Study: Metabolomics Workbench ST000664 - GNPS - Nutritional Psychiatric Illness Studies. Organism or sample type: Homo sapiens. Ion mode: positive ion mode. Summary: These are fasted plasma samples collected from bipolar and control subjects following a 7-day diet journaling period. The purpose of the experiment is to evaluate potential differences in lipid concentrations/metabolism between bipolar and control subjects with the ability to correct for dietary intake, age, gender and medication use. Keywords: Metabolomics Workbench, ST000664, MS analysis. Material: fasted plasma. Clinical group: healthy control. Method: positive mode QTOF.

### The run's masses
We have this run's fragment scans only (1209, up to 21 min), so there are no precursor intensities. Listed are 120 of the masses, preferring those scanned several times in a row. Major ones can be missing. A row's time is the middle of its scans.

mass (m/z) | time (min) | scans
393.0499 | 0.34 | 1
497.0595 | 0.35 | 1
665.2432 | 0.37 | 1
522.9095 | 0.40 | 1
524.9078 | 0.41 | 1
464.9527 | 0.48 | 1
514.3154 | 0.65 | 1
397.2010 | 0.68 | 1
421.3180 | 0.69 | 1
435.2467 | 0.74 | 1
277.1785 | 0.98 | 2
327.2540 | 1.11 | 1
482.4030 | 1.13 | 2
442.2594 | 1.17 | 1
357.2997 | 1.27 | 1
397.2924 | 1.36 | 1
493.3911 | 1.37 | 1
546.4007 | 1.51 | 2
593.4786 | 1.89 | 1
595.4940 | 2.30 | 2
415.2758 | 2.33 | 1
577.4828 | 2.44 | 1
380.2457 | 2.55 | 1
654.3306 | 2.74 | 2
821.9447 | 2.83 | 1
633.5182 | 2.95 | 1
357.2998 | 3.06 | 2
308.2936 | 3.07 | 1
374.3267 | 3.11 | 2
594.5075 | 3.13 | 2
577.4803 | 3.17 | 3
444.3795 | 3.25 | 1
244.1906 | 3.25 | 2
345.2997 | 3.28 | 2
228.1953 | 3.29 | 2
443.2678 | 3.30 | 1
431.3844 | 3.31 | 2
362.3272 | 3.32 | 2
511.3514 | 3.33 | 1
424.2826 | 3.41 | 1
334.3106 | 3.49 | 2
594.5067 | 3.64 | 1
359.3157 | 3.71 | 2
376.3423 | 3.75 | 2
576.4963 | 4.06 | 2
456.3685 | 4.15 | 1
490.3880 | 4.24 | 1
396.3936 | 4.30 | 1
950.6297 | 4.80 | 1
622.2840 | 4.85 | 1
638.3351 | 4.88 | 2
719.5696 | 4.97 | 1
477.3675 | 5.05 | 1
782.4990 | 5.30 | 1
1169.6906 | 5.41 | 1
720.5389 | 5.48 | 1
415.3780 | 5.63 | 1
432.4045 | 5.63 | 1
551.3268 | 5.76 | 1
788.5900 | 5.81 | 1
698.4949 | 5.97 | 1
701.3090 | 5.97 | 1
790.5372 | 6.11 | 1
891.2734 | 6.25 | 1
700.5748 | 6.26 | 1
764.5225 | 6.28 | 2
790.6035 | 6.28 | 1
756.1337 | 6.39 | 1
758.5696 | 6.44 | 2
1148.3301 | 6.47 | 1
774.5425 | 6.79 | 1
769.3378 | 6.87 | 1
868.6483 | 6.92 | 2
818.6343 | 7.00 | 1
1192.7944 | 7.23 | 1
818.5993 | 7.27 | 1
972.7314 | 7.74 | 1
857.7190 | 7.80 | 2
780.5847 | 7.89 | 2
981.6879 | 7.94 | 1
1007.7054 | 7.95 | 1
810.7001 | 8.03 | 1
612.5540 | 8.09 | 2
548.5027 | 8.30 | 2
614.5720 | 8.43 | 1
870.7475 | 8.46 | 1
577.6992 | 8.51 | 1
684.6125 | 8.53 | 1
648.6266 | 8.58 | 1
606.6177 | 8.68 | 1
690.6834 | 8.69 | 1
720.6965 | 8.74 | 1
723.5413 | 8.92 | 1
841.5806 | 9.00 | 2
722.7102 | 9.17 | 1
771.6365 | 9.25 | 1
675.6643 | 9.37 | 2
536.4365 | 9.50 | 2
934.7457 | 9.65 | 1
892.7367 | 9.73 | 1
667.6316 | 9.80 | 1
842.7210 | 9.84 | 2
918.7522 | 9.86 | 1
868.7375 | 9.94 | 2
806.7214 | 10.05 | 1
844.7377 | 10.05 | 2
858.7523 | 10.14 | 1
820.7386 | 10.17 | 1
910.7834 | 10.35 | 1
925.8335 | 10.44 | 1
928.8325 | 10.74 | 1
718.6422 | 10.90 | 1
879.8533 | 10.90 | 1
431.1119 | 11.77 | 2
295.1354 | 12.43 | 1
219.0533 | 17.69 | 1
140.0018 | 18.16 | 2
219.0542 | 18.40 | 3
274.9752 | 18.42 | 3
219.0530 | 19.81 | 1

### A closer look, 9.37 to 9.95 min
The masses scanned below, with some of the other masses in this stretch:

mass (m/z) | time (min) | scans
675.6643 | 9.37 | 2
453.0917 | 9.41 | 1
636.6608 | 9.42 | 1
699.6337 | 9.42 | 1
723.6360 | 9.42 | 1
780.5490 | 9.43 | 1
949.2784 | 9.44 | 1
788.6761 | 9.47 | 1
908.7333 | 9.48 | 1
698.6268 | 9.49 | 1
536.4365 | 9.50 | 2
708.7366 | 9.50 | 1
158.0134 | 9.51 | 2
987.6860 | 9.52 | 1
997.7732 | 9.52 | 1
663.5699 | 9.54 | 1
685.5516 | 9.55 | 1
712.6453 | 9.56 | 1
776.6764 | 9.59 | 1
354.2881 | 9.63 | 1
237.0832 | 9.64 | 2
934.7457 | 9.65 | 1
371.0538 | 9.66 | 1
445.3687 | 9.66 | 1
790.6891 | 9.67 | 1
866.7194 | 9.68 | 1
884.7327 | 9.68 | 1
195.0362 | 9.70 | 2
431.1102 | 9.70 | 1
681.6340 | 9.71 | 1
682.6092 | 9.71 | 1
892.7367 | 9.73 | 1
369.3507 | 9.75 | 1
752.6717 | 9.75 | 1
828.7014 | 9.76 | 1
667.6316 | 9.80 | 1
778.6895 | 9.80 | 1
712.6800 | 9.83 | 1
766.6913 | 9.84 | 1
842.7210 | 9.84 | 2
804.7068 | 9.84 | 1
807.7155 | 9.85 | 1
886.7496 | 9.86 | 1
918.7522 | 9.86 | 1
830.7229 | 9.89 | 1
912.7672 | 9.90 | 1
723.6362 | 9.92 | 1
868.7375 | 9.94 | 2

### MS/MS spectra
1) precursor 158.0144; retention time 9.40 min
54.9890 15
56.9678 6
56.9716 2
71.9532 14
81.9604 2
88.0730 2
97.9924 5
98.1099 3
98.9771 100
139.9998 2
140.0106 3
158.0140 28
Likely inorganic or metal-containing ion.

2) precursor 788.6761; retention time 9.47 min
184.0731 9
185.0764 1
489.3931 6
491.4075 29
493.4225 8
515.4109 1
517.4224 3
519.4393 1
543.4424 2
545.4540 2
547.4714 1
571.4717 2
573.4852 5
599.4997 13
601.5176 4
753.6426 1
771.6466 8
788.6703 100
triacylglycerol; TG 46:4; C49H86O6; [M+NH4]+.
Peak formulas, by exact mass: m/z 489.3931 C31H53O4+; m/z 491.4075 C31H55O4+; m/z 493.4225 C31H57O4+; m/z 517.4224 C33H57O4+; m/z 543.4424 C35H59O4+; m/z 545.4540 C35H61O4+; m/z 571.4717 C37H63O4+; m/z 573.4852 C37H65O4+; m/z 601.5176 C39H69O4+; m/z 753.6426 C49H85O5+ (loss of H2O + NH3); m/z 771.6466 C49H87O6+ (loss of NH3); m/z 788.6703 C49H90NO6+ (precursor)

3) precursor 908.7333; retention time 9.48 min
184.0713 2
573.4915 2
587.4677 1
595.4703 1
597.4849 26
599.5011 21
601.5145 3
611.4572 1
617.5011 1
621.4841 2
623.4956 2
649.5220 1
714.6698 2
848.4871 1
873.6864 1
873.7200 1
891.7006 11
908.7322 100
C57H98NO7+; most likely C57H94O7 as [M+NH4]+. No structure assigned. Class: Glycerolipids.
Peak formulas, by exact mass: m/z 587.4677 C37H63O5+; m/z 597.4849 C39H65O4+; m/z 599.5011 C39H67O4+; m/z 621.4841 C41H65O4+; m/z 908.7322 C57H98NO7+ (precursor)

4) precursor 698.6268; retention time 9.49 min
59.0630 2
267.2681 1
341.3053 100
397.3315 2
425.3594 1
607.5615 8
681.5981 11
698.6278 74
Composition C42H84NO6+; not identified further. Class: Glycerolipids.
Peak formulas, by exact mass: m/z 341.3053 C21H41O3+; m/z 698.6278 C42H84NO6+ (precursor)

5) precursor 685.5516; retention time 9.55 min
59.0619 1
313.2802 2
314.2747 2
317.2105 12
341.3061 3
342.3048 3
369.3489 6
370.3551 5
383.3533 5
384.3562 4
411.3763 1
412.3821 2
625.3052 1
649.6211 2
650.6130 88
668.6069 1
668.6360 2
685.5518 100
Best ion formula, uncertain: C45H74NaO3+. This ion alone may not settle the call.

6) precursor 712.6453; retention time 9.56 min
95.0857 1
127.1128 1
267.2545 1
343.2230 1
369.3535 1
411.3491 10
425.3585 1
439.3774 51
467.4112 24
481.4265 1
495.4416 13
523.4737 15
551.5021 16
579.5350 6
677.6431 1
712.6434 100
triacylglycerol; TG 40:0; C43H82O6; [M+NH4]+. Only the total of carbons and double bonds is known.
Peak formulas, by exact mass: m/z 411.3491 C25H47O4+; m/z 439.3774 C27H51O4+; m/z 467.4112 C29H55O4+; m/z 495.4416 C31H59O4+; m/z 523.4737 C33H63O4+; m/z 551.5021 C35H67O4+; m/z 579.5350 C37H71O4+; m/z 712.6434 C43H86NO6+ (precursor)

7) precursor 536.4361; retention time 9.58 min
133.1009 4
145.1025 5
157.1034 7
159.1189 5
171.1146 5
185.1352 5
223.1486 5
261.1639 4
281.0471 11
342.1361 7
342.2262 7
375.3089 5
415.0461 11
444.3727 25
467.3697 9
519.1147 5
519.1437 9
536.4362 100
Small ions: 145.1025 C11H13+, 133.1009 C10H13+. Formula: undetermined. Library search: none.

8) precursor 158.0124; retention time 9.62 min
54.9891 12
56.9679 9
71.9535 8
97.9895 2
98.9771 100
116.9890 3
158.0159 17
Likely inorganic or metal-containing ion.

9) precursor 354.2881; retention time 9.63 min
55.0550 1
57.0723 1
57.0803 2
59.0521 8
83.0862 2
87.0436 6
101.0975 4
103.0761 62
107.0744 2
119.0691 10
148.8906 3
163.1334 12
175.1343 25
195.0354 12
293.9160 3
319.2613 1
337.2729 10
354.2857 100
C17H40NO6+; most likely C17H36O6 as [M+NH4]+. No structure assigned. Class: Organooxygen compounds.
Peak formulas, by exact mass: m/z 87.0436 C4H7O2+; m/z 103.0761 C5H11O2+; m/z 163.1334 C8H19O3+; m/z 175.1343 C9H19O3+; m/z 354.2857 C17H40NO6+ (precursor)
Structure candidates for C17H36O6 [M+NH4]+, most likely first: CCCCOCCOCCOCOCCOCCOCCCC (0.36); none of these (0.64)

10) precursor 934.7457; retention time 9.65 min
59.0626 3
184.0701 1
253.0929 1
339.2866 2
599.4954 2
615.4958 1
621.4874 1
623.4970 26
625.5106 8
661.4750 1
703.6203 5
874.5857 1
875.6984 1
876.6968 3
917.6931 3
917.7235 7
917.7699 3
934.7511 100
Best ion formula, uncertain: C59H100NO7+. A better scan would help confirm this.

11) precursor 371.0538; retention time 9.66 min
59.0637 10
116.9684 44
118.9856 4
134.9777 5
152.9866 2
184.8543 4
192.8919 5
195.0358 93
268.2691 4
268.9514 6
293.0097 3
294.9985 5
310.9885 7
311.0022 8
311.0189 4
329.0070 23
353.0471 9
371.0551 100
Likely metal adduct ion.

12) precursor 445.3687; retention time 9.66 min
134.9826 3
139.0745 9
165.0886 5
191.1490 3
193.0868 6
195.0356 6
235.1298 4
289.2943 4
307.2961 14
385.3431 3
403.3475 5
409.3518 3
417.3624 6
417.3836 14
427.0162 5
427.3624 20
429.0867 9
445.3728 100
Formula: undetermined. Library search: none.

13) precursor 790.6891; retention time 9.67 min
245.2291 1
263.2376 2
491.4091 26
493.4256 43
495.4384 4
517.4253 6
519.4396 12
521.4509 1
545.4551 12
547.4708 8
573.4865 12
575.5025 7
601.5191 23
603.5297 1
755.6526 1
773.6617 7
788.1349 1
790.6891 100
Lipid: TG 46:3 (C49H88O6, [M+NH4]+).
Peak formulas, by exact mass: m/z 263.2376 C18H31O+; m/z 491.4091 C31H55O4+; m/z 493.4256 C31H57O4+; m/z 495.4384 C31H59O4+; m/z 517.4253 C33H57O4+; m/z 519.4396 C33H59O4+; m/z 545.4551 C35H61O4+; m/z 547.4708 C35H63O4+; m/z 573.4865 C37H65O4+; m/z 575.5025 C37H67O4+; m/z 601.5191 C39H69O4+; m/z 773.6617 C49H89O6+ (loss of NH3); m/z 790.6891 C49H92NO6+ (precursor)

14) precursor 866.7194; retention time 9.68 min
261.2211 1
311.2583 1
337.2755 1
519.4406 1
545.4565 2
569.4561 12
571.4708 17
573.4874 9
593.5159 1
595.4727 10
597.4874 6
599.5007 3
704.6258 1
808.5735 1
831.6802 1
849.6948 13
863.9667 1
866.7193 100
Level 3: TG 52:7 | C55H92O6 | [M+NH4]+.
Peak formulas, by exact mass: m/z 261.2211 C18H29O+; m/z 311.2583 C19H35O3+; m/z 337.2755 C21H37O3+; m/z 545.4565 C35H61O4+; m/z 569.4561 C37H61O4+; m/z 571.4708 C37H63O4+; m/z 573.4874 C37H65O4+; m/z 593.5159 C37H69O5+; m/z 595.4727 C39H63O4+; m/z 597.4874 C39H65O4+; m/z 599.5007 C39H67O4+; m/z 849.6948 C55H93O6+ (loss of NH3); m/z 866.7193 C55H96NO6+ (precursor)

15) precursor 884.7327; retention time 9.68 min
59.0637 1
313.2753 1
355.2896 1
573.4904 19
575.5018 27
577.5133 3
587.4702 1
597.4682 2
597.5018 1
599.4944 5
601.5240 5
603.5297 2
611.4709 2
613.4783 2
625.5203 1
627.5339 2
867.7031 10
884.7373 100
Best ion formula, uncertain: C55H98NO7+.
Peak formulas, by exact mass: m/z 313.2753 C19H37O3+; m/z 573.4904 C37H65O4+; m/z 575.5018 C37H67O4+; m/z 599.4944 C38H65NO4+•; m/z 601.5240 C39H69O4+; m/z 611.4709 C39H63O5+; m/z 625.5203 C41H69O4+; m/z 627.5339 C41H71O4+; m/z 867.7031 C55H95O7+ (loss of NH3); m/z 884.7373 C55H98NO7+ (precursor)

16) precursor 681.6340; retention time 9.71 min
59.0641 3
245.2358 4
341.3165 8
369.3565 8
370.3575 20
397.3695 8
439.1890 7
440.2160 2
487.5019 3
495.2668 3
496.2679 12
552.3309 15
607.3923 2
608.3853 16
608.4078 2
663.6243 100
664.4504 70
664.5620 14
Best ion formula, uncertain: C43H85O5+. A better scan would help confirm this.

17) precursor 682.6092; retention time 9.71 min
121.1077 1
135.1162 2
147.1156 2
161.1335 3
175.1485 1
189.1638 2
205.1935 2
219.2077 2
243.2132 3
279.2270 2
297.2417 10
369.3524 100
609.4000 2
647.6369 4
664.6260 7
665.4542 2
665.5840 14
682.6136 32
[M+NH4]+ of CE 18:2;O, C45H76O3.
Peak formulas, by exact mass: m/z 297.2417 C18H33O3+; m/z 369.3524 C27H45+; m/z 665.5840 C45H77O3+ (loss of NH3); m/z 682.6136 C45H80NO3+ (precursor)

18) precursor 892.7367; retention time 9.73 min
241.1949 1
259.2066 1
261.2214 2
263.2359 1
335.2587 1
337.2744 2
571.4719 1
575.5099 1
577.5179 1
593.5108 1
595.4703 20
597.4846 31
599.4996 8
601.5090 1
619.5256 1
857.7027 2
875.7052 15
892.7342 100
Composition C57H98NO6+; not identified further. Class: Glycerolipids.
Peak formulas, by exact mass: m/z 261.2214 C18H29O+; m/z 337.2744 C21H37O3+; m/z 595.4703 C39H63O4+; m/z 597.4846 C39H65O4+; m/z 857.7027 C57H93O5+ (loss of H2O + NH3); m/z 892.7342 C57H98NO6+ (precursor)

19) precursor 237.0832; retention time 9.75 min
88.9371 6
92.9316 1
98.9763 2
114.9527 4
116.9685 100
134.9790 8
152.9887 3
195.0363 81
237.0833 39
Likely inorganic or metal-containing ion.

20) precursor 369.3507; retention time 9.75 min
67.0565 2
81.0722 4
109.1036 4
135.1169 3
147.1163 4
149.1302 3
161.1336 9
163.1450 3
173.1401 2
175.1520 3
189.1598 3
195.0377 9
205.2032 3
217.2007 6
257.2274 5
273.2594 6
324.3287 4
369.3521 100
Composition C27H45+; not identified further.

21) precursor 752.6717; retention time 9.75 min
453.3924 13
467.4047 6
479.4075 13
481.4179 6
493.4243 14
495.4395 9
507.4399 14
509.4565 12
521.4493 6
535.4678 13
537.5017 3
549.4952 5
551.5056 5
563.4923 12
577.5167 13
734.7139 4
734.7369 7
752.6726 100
Composition C46H90NO6+; not identified further. Class: Glycerolipids.
Peak formulas, by exact mass: m/z 453.3924 C28H53O4+; m/z 479.4075 C30H55O4+; m/z 493.4243 C31H57O4+; m/z 495.4395 C31H59O4+; m/z 507.4399 C32H59O4+; m/z 509.4565 C32H61O4+; m/z 551.5056 C35H67O4+; m/z 563.4923 C35H65NO4+•; m/z 577.5167 C37H69O4+; m/z 752.6726 C46H90NO6+ (precursor)

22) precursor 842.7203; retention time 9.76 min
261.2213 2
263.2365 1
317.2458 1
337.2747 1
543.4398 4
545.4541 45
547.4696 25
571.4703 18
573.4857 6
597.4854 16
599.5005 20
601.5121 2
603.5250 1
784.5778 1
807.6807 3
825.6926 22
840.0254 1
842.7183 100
Level 3: TG 50:5 | C53H92O6 | [M+NH4]+. Only the total of carbons and double bonds is known.
Peak formulas, by exact mass: m/z 261.2213 C18H29O+; m/z 543.4398 C35H59O4+; m/z 545.4541 C35H61O4+; m/z 547.4696 C35H63O4+; m/z 571.4703 C37H63O4+; m/z 573.4857 C37H65O4+; m/z 597.4854 C39H65O4+; m/z 599.5005 C39H67O4+; m/z 825.6926 C53H93O6+ (loss of NH3); m/z 842.7183 C53H96NO6+ (precursor)

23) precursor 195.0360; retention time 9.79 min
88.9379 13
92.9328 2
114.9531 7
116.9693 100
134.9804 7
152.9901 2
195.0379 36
Likely inorganic or metal-containing ion.

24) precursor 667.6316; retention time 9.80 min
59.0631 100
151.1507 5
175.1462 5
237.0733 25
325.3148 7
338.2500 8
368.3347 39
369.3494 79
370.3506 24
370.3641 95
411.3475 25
Best ion formula, uncertain: C41H83N2O4+. This ion alone may not settle the call.

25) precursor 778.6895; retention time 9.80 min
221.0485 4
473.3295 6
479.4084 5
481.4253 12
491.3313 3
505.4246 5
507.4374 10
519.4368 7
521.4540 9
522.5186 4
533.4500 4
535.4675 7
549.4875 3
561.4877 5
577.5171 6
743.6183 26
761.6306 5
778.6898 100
triacylglycerol; TG 45:2; C48H88O6; [M+NH4]+.
Peak formulas, by exact mass: m/z 479.4084 C30H55O4+; m/z 481.4253 C30H57O4+; m/z 505.4246 C32H57O4+; m/z 521.4540 C33H61O4+; m/z 549.4875 C35H65O4+; m/z 561.4877 C36H65O4+; m/z 577.5171 C37H69O4+; m/z 778.6898 C48H92NO6+ (precursor)

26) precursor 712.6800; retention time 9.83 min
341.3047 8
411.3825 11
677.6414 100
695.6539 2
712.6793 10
C44H90NO5+; most likely C44H86O5 as [M+NH4]+. No structure assigned. Class: Glycerolipids.
Peak formulas, by exact mass: m/z 341.3047 C21H41O3+; m/z 411.3825 C26H51O3+; m/z 677.6414 C44H85O4+ (loss of H2O + NH3); m/z 712.6793 C44H90NO5+ (precursor)

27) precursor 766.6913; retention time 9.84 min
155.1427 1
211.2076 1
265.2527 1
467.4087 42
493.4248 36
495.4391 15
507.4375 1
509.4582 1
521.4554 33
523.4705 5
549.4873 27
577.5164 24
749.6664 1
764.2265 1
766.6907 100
[M+NH4]+ of TG 44:1, C47H88O6 (rule-based lipid annotation).
Peak formulas, by exact mass: m/z 467.4087 C29H55O4+; m/z 493.4248 C31H57O4+; m/z 495.4391 C31H59O4+; m/z 521.4554 C33H61O4+; m/z 523.4705 C33H63O4+; m/z 549.4873 C35H65O4+; m/z 577.5164 C37H69O4+; m/z 766.6907 C47H92NO6+ (precursor)

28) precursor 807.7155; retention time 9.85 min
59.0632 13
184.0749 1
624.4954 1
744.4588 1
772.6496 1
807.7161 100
Best ion formula, uncertain: C49H95N2O6+. This ion alone may not settle the call.

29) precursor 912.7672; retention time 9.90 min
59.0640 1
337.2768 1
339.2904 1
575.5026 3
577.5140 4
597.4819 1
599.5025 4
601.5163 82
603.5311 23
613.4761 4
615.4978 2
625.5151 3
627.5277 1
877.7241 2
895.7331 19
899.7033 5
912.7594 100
Best ion formula, uncertain: C57H102NO7+.
Peak formulas, by exact mass: m/z 599.5025 C39H67O4+; m/z 601.5163 C39H69O4+; m/z 603.5311 C39H71O4+; m/z 912.7594 C57H102NO7+ (precursor)

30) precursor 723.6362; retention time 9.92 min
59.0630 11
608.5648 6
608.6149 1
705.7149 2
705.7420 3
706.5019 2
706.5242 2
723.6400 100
Best ion formula, uncertain: C47H83N2O3+. This ion alone may not settle the call.

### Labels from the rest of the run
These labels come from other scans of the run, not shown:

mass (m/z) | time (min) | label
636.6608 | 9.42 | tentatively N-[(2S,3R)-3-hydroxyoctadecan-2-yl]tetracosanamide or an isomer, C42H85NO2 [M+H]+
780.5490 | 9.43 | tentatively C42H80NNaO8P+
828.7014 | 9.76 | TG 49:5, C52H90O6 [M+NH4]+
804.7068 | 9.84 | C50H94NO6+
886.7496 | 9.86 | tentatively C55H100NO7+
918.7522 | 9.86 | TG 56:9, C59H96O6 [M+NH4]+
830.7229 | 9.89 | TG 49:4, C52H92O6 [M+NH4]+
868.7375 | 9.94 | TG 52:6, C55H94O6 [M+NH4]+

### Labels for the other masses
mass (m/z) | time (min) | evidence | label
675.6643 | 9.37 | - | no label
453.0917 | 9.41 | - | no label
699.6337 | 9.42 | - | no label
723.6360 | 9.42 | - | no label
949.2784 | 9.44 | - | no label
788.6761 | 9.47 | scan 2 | TG 46:4, C49H86O6 [M+NH4]+
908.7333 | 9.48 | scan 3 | probably C57H94O7 [M+NH4]+
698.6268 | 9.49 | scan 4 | C42H84NO6+
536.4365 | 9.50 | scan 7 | no label
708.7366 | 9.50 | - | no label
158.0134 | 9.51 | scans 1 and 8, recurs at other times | probably an inorganic or metal-containing ion (perhaps background, or a peak's tail)
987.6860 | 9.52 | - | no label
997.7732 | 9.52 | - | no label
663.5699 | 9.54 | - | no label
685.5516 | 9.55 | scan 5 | tentatively C45H74NaO3+
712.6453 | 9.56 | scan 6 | TG 40:0, C43H82O6 [M+NH4]+
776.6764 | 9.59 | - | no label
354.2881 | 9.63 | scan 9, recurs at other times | probably C17H36O6 [M+NH4]+ (perhaps background, or a peak's tail)
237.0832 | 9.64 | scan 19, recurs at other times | probably an inorganic or metal-containing ion (perhaps background, or a peak's tail)
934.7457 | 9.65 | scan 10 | tentatively C59H100NO7+
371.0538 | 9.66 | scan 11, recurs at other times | probably a metal adduct ion (perhaps background, or a peak's tail)
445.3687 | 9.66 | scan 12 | no label
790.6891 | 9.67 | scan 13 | TG 46:3, C49H88O6 [M+NH4]+
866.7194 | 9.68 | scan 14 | TG 52:7, C55H92O6 [M+NH4]+
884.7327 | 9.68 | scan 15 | tentatively C55H98NO7+
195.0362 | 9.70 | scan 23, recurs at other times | probably an inorganic or metal-containing ion (perhaps background, or a peak's tail)
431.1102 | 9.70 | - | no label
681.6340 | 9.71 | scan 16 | tentatively C43H85O5+
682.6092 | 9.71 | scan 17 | CE 18:2;O, C45H76O3 [M+NH4]+
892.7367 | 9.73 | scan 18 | C57H98NO6+
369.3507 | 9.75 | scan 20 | probably C27H45+
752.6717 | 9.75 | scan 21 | C46H90NO6+
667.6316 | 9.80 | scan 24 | tentatively C41H83N2O4+
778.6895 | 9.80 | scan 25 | TG 45:2, C48H88O6 [M+NH4]+
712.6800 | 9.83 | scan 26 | probably C44H86O5 [M+NH4]+
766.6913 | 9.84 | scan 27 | TG 44:1, C47H88O6 [M+NH4]+
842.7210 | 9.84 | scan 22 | TG 50:5, C53H92O6 [M+NH4]+
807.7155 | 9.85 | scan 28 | tentatively C49H95N2O6+
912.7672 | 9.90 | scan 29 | tentatively C57H102NO7+
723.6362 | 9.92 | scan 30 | tentatively C47H83N2O3+